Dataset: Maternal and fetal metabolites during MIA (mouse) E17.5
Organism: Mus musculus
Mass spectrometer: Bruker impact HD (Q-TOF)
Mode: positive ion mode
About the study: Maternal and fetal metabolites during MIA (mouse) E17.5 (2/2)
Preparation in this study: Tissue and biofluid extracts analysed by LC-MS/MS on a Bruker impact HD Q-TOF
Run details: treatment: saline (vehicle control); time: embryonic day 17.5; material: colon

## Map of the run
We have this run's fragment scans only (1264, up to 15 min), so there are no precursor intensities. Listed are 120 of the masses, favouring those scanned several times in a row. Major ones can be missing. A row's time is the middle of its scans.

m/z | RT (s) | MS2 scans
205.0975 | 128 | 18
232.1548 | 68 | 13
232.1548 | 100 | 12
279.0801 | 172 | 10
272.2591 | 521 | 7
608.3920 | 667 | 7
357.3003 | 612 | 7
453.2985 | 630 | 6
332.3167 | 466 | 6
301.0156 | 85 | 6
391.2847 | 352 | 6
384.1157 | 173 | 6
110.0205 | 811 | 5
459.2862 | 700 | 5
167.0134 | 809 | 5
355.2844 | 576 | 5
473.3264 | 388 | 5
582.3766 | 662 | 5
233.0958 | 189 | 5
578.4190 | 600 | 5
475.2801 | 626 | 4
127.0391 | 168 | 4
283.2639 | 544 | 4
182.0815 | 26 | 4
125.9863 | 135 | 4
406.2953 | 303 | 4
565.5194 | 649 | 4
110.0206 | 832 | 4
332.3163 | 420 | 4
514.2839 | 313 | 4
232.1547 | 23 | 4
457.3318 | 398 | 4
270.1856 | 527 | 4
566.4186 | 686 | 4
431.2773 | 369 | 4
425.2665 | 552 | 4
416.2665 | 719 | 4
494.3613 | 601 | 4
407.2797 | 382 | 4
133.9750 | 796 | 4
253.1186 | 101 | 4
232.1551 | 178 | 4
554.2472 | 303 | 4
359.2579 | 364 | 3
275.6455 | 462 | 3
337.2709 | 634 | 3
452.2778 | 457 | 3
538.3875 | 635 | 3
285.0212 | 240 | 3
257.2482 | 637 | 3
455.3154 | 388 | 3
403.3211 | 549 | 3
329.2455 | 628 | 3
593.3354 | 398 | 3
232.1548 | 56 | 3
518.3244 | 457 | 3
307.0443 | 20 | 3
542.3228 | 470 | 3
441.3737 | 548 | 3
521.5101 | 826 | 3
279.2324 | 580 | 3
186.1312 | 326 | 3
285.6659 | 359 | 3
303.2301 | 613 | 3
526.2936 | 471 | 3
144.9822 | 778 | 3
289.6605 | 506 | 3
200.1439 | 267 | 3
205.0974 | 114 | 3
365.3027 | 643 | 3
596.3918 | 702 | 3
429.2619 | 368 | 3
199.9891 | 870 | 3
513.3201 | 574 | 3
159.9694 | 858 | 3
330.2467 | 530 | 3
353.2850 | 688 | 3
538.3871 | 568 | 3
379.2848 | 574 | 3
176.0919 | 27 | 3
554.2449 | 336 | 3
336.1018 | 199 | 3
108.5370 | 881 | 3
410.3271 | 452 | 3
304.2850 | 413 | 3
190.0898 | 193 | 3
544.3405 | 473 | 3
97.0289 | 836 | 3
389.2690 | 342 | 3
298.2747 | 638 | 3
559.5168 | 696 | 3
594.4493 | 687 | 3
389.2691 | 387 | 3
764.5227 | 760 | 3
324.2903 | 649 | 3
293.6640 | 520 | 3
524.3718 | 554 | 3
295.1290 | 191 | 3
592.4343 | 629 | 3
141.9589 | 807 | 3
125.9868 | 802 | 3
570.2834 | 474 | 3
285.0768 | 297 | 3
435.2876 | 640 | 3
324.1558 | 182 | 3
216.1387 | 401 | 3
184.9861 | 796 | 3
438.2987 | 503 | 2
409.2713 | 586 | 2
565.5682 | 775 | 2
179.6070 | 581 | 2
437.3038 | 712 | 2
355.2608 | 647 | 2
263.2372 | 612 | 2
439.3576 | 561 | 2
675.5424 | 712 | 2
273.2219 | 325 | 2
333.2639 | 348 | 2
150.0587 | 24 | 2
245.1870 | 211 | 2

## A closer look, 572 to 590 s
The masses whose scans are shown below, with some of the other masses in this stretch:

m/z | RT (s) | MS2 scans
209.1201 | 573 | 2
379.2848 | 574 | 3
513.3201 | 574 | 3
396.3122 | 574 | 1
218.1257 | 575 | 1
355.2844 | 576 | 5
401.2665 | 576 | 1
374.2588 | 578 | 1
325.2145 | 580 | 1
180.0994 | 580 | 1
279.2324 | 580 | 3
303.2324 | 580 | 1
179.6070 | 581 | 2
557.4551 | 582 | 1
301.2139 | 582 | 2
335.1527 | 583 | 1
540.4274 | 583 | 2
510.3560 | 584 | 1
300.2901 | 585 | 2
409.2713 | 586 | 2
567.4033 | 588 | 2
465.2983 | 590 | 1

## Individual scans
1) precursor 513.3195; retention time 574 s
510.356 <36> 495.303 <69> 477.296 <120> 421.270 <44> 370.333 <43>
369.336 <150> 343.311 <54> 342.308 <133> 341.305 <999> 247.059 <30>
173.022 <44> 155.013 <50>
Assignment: [M+H]+ of LPG 18:0, C24H49O9P. Confidence 0.95.
Peaks: 369.336: C23H45O3+ | 341.305: C21H41O3+ | 173.022: C3H10O6P+

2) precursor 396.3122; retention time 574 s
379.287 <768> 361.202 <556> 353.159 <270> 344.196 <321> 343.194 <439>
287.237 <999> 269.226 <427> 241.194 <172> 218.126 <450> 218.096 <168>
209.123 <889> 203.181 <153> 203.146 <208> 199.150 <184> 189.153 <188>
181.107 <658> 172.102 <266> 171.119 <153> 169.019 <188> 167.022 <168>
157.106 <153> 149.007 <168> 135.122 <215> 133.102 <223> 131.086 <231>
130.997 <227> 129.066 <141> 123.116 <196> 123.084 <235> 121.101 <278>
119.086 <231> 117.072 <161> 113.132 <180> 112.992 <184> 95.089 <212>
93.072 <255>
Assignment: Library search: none. Formula: undetermined. Losses from the precursor: NH3 to 379.287. Fragments with one fitting formula: 133.102 C10H13+, 131.086 C10H11+, 129.066 C5H9N2O2+, 121.101 C9H13+, 119.086 C9H11+, 113.132 C8H17+.

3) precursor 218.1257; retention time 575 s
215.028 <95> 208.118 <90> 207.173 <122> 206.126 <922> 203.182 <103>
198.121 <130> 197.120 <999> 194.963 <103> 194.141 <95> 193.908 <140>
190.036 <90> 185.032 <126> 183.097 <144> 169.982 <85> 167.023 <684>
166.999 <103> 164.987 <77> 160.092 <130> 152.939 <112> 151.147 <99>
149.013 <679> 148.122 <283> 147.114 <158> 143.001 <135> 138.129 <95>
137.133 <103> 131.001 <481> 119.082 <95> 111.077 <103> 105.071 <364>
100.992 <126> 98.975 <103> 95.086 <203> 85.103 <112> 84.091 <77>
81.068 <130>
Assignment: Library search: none. Formula: undetermined. Fragments with one fitting formula: 119.082 C4H11N2O2+, 105.071 C8H9+.

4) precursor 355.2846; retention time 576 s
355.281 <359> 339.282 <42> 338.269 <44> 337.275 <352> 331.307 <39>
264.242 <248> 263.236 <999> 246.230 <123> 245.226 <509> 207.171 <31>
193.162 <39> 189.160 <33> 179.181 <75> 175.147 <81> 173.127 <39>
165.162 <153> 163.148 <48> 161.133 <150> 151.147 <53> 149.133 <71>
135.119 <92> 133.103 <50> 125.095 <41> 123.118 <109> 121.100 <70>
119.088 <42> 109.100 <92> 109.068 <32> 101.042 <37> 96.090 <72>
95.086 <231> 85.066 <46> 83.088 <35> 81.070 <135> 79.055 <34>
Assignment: Ion formula C21H39O4+; adduct and structure open. This scan alone may not settle the call.

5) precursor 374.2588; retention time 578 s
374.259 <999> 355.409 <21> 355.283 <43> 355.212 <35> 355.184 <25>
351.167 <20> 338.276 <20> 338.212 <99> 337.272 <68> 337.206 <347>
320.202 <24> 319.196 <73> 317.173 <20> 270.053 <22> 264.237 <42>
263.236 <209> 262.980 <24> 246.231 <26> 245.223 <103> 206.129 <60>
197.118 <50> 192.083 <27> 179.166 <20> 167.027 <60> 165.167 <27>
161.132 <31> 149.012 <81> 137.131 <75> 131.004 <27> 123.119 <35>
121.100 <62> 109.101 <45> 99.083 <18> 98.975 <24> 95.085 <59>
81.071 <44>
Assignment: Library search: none. Formula: undetermined. Fragments with one fitting formula: 161.132 C12H17+, 109.101 C8H13+.

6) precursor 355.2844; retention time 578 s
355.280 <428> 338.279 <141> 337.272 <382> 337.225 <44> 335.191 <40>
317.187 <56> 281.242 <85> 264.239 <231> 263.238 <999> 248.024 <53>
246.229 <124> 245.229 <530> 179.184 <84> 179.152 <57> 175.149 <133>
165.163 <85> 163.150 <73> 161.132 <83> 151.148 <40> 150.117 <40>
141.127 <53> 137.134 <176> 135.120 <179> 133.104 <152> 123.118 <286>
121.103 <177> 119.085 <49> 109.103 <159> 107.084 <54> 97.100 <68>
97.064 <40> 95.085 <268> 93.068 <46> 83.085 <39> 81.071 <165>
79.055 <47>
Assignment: Ion formula C21H39O4+; adduct and structure open. This scan alone may not settle the call.

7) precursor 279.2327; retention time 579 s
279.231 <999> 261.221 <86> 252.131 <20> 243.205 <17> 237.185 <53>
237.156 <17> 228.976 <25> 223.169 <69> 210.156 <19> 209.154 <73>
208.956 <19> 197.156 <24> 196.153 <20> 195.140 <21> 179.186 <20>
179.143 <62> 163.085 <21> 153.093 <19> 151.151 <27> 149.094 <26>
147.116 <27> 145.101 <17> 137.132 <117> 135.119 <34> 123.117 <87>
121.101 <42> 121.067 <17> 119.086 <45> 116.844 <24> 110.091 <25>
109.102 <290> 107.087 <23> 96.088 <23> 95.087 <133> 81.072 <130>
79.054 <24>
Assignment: C18H31O2+; most likely C18H30O2 as [M+H]+. No structure assigned. This scan alone may not settle the call. Confidence 0.71.
Peaks: 279.231: C18H31O2+ (precursor) | 237.185: C15H25O2+ (loss of C3H6) | 223.169: C14H23O2+ (loss of C4H8) | 209.154: C13H21O2+ (loss of C5H10) | 179.143: C12H19O+ | 145.101: C11H13+ | 123.117: C9H15+ | 121.101: C9H13+ | 119.086: C9H11+ | 109.102: C8H13+ | 107.087: C8H11+ | 79.054: C6H7+

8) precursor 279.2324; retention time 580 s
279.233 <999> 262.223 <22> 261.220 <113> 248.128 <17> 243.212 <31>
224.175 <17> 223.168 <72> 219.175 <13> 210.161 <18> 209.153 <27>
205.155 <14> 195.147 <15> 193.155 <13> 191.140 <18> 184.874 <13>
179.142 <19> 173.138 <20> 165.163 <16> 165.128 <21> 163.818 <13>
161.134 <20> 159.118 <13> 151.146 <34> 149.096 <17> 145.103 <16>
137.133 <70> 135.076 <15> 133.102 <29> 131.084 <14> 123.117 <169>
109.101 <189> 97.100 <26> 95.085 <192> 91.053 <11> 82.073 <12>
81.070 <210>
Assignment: Ion formula C18H31O2+; adduct and structure open. Confidence 1.00. Likely class: Fatty Acyls.
Peaks: 279.233: C18H31O2+ (precursor) | 243.212: C18H27+ (loss of 2 H2O) | 219.175: C15H23O+ (loss of C3H8O) | 209.153: C13H21O2+ (loss of C5H10) | 165.128: C11H17O+ | 149.096: C10H13O+ | 137.133: C10H17+ | 133.102: C10H13+ | 123.117: C9H15+ | 109.101: C8H13+ | 95.085: C7H11+ | 81.070: C6H9+

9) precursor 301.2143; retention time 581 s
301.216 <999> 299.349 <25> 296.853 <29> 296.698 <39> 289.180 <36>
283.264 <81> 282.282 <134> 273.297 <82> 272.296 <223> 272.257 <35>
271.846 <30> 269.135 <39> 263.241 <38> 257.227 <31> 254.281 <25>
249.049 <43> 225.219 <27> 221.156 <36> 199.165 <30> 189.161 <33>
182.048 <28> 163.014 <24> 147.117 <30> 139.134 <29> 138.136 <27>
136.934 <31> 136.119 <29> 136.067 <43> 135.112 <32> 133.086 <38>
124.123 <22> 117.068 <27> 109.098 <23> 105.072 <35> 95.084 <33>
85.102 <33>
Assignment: Appears at about the same time as scan 7, and the two masses fit one molecule, C18H30O2, as [M+H]+ there and [M+Na]+ here. The ion is then C18H30NaO2+.

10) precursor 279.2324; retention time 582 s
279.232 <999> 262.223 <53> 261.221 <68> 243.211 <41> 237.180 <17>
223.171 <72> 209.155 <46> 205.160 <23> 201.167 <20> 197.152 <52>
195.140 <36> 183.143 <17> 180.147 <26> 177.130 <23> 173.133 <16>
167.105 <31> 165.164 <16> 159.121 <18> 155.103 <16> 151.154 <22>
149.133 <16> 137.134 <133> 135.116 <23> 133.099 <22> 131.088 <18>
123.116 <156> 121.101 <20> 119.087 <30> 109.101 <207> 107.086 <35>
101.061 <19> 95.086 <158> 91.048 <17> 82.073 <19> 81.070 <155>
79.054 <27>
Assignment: Ion formula C18H31O2+; adduct and structure open. Confidence 1.00. Likely class: Fatty Acyls.
Peaks: 279.232: C18H31O2+ (precursor) | 243.211: C18H27+ (loss of 2 H2O) | 209.155: C13H21O2+ (loss of C5H10) | 205.160: C14H21O+ (loss of C4H10O) | 165.164: C12H21+ | 149.133: C11H17+ | 137.134: C10H17+ | 121.101: C9H13+ | 119.087: C9H11+ | 109.101: C8H13+ | 107.086: C8H11+ | 95.086: C7H11+ | 81.070: C6H9+ | 79.054: C6H7+

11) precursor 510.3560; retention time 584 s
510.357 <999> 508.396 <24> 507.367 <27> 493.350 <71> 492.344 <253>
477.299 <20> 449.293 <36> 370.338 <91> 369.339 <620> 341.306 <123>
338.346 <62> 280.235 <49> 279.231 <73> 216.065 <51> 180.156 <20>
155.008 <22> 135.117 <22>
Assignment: [M+H]+ of LPE 20:0, C25H52NO7P (rule-based lipid annotation). The spectrum gives chain length, not branching or attachment site.
Peaks: 510.357: C25H53NO7P+ (precursor) | 341.306: C21H41O3+

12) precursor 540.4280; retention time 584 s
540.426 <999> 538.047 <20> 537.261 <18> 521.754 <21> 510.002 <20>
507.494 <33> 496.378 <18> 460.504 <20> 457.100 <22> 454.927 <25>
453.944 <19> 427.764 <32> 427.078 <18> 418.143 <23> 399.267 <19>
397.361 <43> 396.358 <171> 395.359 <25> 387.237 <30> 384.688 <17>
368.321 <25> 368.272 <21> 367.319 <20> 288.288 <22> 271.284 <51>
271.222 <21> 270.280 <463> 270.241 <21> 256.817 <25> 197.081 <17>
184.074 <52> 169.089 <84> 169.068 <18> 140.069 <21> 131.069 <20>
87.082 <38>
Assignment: Tentative composition C31H58NO6+. This scan alone may not settle the call. Confidence 0.60.
Peaks: 540.426: C31H58NO6+ (precursor) | 270.280: C17H36NO+ | 169.089: C12H11N+•

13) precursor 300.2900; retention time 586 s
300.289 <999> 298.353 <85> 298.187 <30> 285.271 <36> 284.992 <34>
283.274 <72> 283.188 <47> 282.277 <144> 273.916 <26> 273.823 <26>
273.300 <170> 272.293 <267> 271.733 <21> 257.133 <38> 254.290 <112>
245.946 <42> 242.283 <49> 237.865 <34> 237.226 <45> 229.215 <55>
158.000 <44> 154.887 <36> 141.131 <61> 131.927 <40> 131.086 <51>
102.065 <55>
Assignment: Tentative composition C18H38NO2+.

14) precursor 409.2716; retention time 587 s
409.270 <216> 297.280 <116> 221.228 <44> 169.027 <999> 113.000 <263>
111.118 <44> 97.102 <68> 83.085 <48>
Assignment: Tentative composition C20H42O6P+. Confidence 0.58.
Peaks: 409.270: C20H42O6P+ (precursor) | 297.280: C19H37O2+ | 221.228: C16H29+ | 169.027: C4H10O5P+ | 113.000: CH6O4P+ | 111.118: C8H15+ | 97.102: C7H13+ | 83.085: C6H11+
Chance of each structure for C20H41O6P [M+H]+: CCCCCCCCCCCCCCCC1OCC(COP(=O)(O)OC)O1 (in silico): 16% | none of these: 84%

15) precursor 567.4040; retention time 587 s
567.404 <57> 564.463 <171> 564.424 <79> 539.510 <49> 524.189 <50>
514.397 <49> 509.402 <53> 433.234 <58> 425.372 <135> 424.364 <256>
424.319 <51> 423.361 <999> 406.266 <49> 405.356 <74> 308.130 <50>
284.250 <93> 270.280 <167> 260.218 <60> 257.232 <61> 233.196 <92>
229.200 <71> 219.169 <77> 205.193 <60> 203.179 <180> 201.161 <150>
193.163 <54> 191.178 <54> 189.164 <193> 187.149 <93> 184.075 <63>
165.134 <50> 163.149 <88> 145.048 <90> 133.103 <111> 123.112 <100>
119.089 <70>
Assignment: Tentative composition C36H55O5+.

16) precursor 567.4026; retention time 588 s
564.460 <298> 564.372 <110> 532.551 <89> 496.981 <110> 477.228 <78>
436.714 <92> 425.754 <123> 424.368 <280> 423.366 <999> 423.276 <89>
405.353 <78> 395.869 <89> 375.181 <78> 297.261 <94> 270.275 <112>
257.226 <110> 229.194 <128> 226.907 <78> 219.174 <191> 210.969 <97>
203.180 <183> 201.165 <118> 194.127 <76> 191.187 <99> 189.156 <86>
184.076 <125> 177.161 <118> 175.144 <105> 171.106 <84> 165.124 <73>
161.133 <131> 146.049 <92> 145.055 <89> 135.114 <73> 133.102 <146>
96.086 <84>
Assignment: Tentative composition C36H55O5+. This scan alone may not settle the call.

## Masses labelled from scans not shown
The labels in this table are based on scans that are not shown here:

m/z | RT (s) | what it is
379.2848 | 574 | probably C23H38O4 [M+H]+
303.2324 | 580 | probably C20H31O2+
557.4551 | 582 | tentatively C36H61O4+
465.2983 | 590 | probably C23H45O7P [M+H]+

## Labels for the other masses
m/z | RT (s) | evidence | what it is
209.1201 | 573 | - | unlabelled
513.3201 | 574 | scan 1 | LPG 18:0, C24H49O9P [M+H]+
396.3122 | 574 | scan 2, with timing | probably [M+NH4]+ of the molecule that gives 379.2848 (C23H38O4)
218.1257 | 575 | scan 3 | unlabelled
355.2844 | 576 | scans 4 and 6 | probably C21H39O4+
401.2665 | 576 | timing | probably [M+Na]+ of the molecule that gives 379.2848 (C23H38O4)
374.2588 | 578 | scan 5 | unlabelled
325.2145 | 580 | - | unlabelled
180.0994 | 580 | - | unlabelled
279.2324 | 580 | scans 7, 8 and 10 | probably C18H30O2 [M+H]+
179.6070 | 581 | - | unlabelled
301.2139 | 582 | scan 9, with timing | probably [M+Na]+ of the molecule that gives 279.2324 (C18H30O2)
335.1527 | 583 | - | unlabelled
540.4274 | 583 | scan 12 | tentatively C31H58NO6+
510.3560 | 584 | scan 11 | LPE 20:0, C25H52NO7P [M+H]+
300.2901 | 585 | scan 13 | tentatively C18H38NO2+
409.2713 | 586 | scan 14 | tentatively C20H42O6P+
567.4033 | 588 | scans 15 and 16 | tentatively C36H55O5+

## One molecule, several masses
- At 574 s, 3 masses probably come from one molecule, C23H38O4: 379.2848 [M+H]+, 401.2665 [M+Na]+ and 396.3122 [M+NH4]+.
- At 580 s, 2 masses probably come from one molecule, C18H30O2: 279.2324 [M+H]+ and 301.2139 [M+Na]+.